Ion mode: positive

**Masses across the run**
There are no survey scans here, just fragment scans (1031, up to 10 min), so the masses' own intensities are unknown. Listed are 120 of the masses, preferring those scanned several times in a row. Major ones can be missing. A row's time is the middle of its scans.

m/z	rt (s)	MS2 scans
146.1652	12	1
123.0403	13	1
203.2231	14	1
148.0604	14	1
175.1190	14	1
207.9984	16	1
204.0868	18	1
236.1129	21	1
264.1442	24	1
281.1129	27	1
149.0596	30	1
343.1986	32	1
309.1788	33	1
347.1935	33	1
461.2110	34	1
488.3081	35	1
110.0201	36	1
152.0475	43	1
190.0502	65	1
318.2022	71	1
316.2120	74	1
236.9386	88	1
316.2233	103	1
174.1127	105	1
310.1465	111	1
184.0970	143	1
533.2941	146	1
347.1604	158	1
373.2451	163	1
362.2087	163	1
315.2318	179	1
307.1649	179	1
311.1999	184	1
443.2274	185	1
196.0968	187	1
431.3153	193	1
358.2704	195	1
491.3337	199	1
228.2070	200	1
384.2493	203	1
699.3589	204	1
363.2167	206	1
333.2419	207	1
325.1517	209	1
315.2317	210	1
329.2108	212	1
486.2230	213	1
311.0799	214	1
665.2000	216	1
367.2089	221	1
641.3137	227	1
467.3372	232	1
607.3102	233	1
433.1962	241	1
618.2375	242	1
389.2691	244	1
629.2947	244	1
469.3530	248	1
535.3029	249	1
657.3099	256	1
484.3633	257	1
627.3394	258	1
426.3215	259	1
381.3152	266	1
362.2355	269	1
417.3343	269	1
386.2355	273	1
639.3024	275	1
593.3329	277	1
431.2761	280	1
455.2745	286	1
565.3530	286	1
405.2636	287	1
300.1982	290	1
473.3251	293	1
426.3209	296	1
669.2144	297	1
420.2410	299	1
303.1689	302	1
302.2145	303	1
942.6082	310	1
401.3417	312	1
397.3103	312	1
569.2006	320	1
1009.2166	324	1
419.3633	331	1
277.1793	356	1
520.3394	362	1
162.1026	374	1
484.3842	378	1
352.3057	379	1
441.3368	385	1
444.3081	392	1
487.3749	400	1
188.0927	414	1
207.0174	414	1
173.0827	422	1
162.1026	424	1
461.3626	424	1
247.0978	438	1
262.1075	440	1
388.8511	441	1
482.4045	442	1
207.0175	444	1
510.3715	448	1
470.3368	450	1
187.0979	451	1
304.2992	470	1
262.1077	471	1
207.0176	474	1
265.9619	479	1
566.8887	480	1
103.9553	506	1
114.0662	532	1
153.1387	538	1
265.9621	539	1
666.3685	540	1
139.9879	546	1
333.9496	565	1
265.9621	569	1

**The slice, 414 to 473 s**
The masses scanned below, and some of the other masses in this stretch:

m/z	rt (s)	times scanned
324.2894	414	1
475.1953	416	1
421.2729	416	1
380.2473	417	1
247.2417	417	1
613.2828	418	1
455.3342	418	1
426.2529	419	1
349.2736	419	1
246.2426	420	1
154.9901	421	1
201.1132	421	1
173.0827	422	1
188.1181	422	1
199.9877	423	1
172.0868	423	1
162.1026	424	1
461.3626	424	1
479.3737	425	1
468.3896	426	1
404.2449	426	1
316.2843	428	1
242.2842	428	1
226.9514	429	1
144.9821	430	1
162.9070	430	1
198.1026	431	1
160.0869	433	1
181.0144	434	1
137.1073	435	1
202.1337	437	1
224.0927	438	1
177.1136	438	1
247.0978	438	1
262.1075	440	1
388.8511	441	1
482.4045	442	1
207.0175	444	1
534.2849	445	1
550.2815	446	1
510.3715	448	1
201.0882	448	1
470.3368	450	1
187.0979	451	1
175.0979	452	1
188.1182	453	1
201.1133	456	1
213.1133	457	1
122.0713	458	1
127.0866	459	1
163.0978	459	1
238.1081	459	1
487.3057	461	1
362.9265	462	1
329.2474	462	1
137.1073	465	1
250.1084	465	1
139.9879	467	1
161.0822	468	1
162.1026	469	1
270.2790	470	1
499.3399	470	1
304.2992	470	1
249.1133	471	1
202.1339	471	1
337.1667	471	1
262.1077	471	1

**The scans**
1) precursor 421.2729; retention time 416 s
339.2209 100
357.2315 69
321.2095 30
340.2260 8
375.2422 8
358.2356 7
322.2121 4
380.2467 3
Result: Tentative composition C21H42O6P+. This scan alone may not settle the call. Some main peaks are unassigned, so the spectrum may be mixed.

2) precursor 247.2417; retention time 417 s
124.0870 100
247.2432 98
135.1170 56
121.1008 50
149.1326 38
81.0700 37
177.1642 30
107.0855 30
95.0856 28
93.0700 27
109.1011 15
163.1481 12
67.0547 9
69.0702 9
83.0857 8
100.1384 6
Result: Composition C18H31+; not identified further.
Fragment ions: m/z 247.2432 C18H31+ precursor; m/z 177.1642 C13H21+ (loss of C5H10); m/z 163.1481 C12H19+ (loss of C6H12); m/z 149.1326 C11H17+ (loss of C7H14); m/z 135.1170 C10H15+ (loss of C8H16); m/z 121.1008 C9H13+ (loss of C9H18); m/z 109.1011 C8H13+ (loss of C10H18); m/z 107.0855 C8H11+ (loss of C10H20); m/z 95.0856 C7H11+ (loss of C11H20); m/z 93.0700 C7H9+ (loss of C11H22); m/z 83.0857 C6H11+ (loss of C12H20); m/z 81.0700 C6H9+ (loss of C12H22); m/z 69.0702 C5H9+ (loss of C13H22); m/z 67.0547 C5H7+ (loss of C13H24)

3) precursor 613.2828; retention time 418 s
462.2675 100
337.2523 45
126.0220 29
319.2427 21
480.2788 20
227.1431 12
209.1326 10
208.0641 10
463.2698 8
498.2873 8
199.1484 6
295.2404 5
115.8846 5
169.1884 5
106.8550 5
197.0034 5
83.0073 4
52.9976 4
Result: Composition C26H49N2O10S2+; not identified further.
Fragment ions: m/z 480.2788 C22H42NO10+ (loss of C4H7NS2); m/z 227.1431 C16H19O+; m/z 208.0641 C7H14NO4S+; m/z 199.1484 C15H19+; m/z 197.0034 C3H5N2O8+; m/z 126.0220 C2H8NO3S+

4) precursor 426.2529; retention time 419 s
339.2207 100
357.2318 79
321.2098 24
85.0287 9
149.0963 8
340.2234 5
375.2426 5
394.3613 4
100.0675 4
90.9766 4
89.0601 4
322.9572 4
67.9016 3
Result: By mass alone: 149.0963 C10H13O+, 85.0287 C4H5O2+. Ranked ion formulas (unconfirmed): C19H42NO5P2+, score 0.13.

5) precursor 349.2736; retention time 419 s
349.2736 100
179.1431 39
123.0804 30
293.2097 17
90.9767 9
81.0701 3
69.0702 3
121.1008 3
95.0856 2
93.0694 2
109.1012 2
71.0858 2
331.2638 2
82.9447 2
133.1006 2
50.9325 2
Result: Tentatively 12,15-Epoxy-13,14-dimethyleicosa-10,12,14-trienoic acid, CCCCCc1oc(C=CCCCCCCCCC(=O)O)c(C)c1C or a related isomer (C22H36O3, [M+H]+).
Fragment ions: m/z 349.2736 C22H37O3+ precursor; m/z 331.2638 C22H35O2+ (loss of H2O); m/z 179.1431 C12H19O+ (loss of C10H18O2); m/z 133.1006 C10H13+; m/z 123.0804 C8H11O+; m/z 121.1008 C9H13+; m/z 109.1012 C8H13+; m/z 95.0856 C7H11+; m/z 93.0694 C7H9+; m/z 81.0701 C6H9+; m/z 71.0858 C5H11+; m/z 69.0702 C5H9+
Ranked candidates for C22H36O3 [M+H]+: 12,15-Epoxy-13,14-dimethyleicosa-10,12,14-trienoic acid, CCCCCc1oc(C=CCCCCCCCCC(=O)O)c(C)c1C 0.23; something else 0.77

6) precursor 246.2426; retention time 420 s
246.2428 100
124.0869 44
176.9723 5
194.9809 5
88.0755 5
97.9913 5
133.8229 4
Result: Tentative composition C14H32NO2+.

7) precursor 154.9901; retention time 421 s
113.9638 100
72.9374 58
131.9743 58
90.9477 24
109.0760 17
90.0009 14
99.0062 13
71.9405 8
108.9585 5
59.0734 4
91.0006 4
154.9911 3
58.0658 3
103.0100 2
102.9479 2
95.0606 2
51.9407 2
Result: Likely inorganic or metal-containing ion.

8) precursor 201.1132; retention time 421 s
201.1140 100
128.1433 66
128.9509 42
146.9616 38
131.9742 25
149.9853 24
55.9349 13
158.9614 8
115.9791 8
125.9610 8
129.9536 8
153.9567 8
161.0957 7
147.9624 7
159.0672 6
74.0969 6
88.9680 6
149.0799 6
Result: Tentative composition C11H13N4+. This ion alone may not settle the call.

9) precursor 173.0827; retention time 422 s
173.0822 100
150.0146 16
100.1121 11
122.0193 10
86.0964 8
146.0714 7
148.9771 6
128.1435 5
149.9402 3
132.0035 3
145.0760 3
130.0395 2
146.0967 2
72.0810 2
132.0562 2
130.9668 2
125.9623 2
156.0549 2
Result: Neutral losses: HCN to 146.0714. By mass alone: 146.0714 C8H8N3+, 145.0760 C9H9N2+, 130.0395 C7H4N3+, 86.0964 C5H12N+, 72.0810 C4H10N+. Possible markers: 86.0964 (leucine or isoleucine immonium).

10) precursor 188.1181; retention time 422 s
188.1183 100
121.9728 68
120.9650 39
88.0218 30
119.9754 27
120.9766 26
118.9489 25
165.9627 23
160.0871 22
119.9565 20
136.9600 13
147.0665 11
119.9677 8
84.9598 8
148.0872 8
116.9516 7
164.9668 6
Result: Neutral losses: C2H4 to 160.0871. By mass alone: 160.0871 C9H10N3+, 148.0872 C8H10N3+.

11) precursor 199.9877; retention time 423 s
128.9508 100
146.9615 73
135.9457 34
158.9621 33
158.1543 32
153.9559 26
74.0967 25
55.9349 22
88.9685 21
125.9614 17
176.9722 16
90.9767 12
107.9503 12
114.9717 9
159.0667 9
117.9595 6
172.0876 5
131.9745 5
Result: Likely inorganic or metal-containing ion.

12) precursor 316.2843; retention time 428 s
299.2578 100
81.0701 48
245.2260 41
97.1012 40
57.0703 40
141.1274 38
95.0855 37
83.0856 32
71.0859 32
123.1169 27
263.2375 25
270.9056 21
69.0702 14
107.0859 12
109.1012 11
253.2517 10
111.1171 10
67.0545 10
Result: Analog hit: 9,10-Dihydroxystearic acid | CCCCCCCCC(O)C(O)CCCCCCCC(=O)O | [M+NH4]+ | delta -18.0106 | -H2O. That gives C18H38NO3+. The scaffold is a hypothesis.
Fragment ions: m/z 299.2578 C18H35O3+ (loss of NH3); m/z 263.2375 C18H31O+ (loss of 2 H2O + NH3); m/z 245.2260 C18H29+; m/z 109.1012 C8H13+; m/z 97.1012 C7H13+; m/z 95.0855 C7H11+; m/z 83.0856 C6H11+; m/z 81.0701 C6H9+; m/z 71.0859 C5H11+; m/z 69.0702 C5H9+; m/z 67.0545 C5H7+; m/z 57.0703 C4H9+

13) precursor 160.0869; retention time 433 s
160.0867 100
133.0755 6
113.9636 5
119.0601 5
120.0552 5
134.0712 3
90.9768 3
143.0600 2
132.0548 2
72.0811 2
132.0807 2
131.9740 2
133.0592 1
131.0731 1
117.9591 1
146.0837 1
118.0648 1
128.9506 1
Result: Composition C9H10N3+; not identified further.
Fragment ions: m/z 160.0867 C9H10N3+ precursor; m/z 143.0600 C9H7N2+ (loss of NH3); m/z 134.0712 C7H8N3+ (loss of C2H2); m/z 133.0755 C8H9N2+ (loss of HCN); m/z 132.0548 C7H6N3+ (loss of C2H4); m/z 120.0552 C6H6N3+ (loss of C3H4); m/z 119.0601 C7H7N2+ (loss of C2H3N); m/z 118.0648 C8H8N+ (loss of CH2N2)

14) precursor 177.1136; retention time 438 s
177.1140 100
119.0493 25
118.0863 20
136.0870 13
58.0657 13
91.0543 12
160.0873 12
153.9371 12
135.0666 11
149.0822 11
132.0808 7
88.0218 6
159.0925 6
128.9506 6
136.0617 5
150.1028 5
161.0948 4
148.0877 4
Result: Tentative composition C9H13N4+. This ion alone may not settle the call.

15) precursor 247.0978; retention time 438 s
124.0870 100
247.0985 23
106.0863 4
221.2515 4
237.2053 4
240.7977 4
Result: By mass alone: 124.0870 C6H10N3+. Ranked ion formulas (unconfirmed): C15H11N4+, score 0.18.

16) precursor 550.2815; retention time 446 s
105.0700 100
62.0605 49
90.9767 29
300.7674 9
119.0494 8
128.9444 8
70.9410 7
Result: By mass alone: 105.0700 C8H9+, 62.0605 C2H8NO+.

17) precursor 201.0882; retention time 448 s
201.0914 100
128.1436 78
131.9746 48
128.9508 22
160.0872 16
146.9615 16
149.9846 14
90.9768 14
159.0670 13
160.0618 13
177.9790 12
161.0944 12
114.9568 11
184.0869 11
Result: By mass alone: 160.0872 C9H10N3+, 160.0618 C7H6N5+.

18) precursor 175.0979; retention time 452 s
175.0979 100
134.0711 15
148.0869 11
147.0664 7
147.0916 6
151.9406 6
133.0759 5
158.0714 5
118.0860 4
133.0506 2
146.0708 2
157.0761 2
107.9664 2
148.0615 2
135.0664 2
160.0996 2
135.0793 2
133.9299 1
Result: Composition C9H11N4+; not identified further.
Fragment ions: m/z 175.0979 C9H11N4+ precursor; m/z 158.0714 C9H8N3+ (loss of NH3); m/z 148.0869 C8H10N3+ (loss of HCN); m/z 147.0664 C7H7N4+ (loss of C2H4); m/z 146.0708 C8H8N3+ (loss of CH3N); m/z 135.0793 C7H9N3+•; m/z 135.0664 C6H7N4+ (loss of C3H4); m/z 134.0711 C7H8N3+ (loss of C2H3N); m/z 133.0759 C8H9N2+ (loss of CH2N2); m/z 133.0506 C6H5N4+ (loss of C3H6)

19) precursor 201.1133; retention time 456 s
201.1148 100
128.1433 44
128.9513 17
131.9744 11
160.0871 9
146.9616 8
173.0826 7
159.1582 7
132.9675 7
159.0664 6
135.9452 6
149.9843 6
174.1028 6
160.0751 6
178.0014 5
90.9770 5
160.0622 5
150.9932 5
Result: Tentative composition C11H13N4+. This ion alone may not settle the call.

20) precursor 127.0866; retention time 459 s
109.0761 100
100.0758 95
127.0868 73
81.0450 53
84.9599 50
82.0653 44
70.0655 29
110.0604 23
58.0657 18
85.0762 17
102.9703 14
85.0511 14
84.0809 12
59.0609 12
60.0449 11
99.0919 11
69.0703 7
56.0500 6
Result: Composition C6H11N2O+; not identified further.
Fragment ions: m/z 127.0868 C6H11N2O+ precursor; m/z 110.0604 C6H8NO+ (loss of NH3); m/z 109.0761 C6H9N2+ (loss of H2O); m/z 100.0758 C5H10NO+ (loss of HCN); m/z 99.0919 C5H11N2+ (loss of CO); m/z 85.0762 C4H9N2+ (loss of C2H2O); m/z 84.0809 C5H10N+ (loss of HNCO); m/z 82.0653 C5H8N+ (loss of CH3NO); m/z 81.0450 C4H5N2+ (loss of C2H6O); m/z 70.0655 C4H8N+ (loss of C2H3NO); m/z 69.0703 C5H9+ (loss of CH2N2O); m/z 60.0449 C2H6NO+ (loss of C4H5N); m/z 59.0609 C2H7N2+ (loss of C4H4O); m/z 58.0657 C3H8N+ (loss of C3H3NO); m/z 56.0500 C3H6N+ (loss of C3H5NO)

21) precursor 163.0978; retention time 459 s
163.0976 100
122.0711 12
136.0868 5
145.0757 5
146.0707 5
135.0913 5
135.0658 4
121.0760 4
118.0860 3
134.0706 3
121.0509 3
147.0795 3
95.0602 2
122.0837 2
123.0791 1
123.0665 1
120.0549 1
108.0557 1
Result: Composition C8H11N4+; not identified further.
Fragment ions: m/z 163.0976 C8H11N4+ precursor; m/z 147.0795 C8H9N3+•; m/z 146.0707 C8H8N3+ (loss of NH3); m/z 136.0868 C7H10N3+ (loss of HCN); m/z 135.0658 C6H7N4+ (loss of C2H4); m/z 134.0706 C7H8N3+ (loss of CH3N); m/z 123.0791 C6H9N3+•; m/z 123.0665 C5H7N4+ (loss of C3H4); m/z 122.0837 C7H10N2+•; m/z 122.0711 C6H8N3+ (loss of C2H3N); m/z 121.0760 C7H9N2+ (loss of CH2N2); m/z 121.0509 C5H5N4+ (loss of C3H6); m/z 120.0549 C6H6N3+ (loss of C2H5N); m/z 108.0557 C5H6N3+ (loss of C3H5N); m/z 95.0602 C5H7N2+ (loss of C3H4N2)

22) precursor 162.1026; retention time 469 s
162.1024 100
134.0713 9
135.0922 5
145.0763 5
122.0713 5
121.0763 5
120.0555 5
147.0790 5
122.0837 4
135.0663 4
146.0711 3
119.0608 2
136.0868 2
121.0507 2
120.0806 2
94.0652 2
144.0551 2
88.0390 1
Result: Composition C9H12N3+; not identified further.
Fragment ions: m/z 162.1024 C9H12N3+ precursor; m/z 147.0790 C8H9N3+•; m/z 146.0711 C8H8N3+ (loss of CH4); m/z 145.0763 C9H9N2+ (loss of NH3); m/z 136.0868 C7H10N3+ (loss of C2H2); m/z 135.0922 C8H11N2+ (loss of HCN); m/z 134.0713 C7H8N3+ (loss of C2H4); m/z 122.0837 C7H10N2+•; m/z 122.0713 C6H8N3+ (loss of C3H4); m/z 121.0763 C7H9N2+ (loss of C2H3N); m/z 120.0806 C8H10N+ (loss of CH2N2); m/z 120.0555 C6H6N3+ (loss of C3H6); m/z 119.0608 C7H7N2+ (loss of C2H5N); m/z 94.0652 C6H8N+ (loss of C3H4N2)

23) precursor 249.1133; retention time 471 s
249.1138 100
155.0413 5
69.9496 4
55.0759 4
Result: Tentative composition C14H17O4+. May be an in-source fragment.

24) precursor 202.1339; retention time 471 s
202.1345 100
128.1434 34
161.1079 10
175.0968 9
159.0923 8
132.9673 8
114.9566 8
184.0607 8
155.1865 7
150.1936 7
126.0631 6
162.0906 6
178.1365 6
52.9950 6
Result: Tentative composition C12H16N3+. The call may need more than this one scan.

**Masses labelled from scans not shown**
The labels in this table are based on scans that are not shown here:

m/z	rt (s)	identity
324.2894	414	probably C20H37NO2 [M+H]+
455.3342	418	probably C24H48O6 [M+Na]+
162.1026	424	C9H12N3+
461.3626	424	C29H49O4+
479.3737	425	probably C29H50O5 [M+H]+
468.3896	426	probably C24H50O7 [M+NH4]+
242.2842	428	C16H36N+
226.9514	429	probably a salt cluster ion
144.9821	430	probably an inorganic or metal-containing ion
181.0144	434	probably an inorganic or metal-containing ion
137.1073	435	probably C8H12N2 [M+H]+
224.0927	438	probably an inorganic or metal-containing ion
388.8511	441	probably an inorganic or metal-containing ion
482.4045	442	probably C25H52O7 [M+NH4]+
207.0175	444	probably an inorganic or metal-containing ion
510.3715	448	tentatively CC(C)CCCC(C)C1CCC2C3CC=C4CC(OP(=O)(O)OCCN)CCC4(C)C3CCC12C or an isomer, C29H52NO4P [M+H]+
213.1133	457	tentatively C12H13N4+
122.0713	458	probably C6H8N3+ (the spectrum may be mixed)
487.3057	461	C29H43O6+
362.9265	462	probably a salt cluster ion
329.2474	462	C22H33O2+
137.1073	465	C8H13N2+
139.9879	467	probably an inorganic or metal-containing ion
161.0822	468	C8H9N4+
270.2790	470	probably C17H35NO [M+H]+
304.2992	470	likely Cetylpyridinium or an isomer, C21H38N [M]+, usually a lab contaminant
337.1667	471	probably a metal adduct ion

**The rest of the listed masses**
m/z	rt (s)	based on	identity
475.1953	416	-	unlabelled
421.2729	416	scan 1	tentatively C21H42O6P+ (the spectrum may be mixed)
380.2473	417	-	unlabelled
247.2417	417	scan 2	C18H31+
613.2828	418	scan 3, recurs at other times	C26H49N2O10S2+ (perhaps background, or a peak's tail)
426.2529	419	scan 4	unlabelled
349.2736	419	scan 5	tentatively 12,15-Epoxy-13,14-dimethyleicosa-10,12,14-trienoic acid or an isomer, C22H36O3 [M+H]+
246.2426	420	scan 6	tentatively C14H32NO2+
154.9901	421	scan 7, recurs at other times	probably an inorganic or metal-containing ion (perhaps background, or a peak's tail)
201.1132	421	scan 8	tentatively C11H13N4+
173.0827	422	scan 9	unlabelled
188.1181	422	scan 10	unlabelled
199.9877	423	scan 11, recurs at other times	probably an inorganic or metal-containing ion (perhaps background, or a peak's tail)
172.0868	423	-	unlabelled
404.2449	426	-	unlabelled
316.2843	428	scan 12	C18H38NO3+
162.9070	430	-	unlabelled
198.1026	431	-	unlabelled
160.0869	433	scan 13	C9H10N3+
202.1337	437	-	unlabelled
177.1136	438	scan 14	tentatively C9H13N4+
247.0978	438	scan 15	unlabelled
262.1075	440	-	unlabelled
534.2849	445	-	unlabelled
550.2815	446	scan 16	unlabelled
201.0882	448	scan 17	unlabelled
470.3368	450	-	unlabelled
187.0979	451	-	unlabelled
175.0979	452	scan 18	C9H11N4+
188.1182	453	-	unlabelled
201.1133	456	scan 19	tentatively C11H13N4+
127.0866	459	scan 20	C6H11N2O+
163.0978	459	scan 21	C8H11N4+
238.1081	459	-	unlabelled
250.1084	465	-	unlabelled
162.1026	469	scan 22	C9H12N3+
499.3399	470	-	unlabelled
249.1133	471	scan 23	tentatively C14H17O4+
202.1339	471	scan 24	tentatively C12H16N3+
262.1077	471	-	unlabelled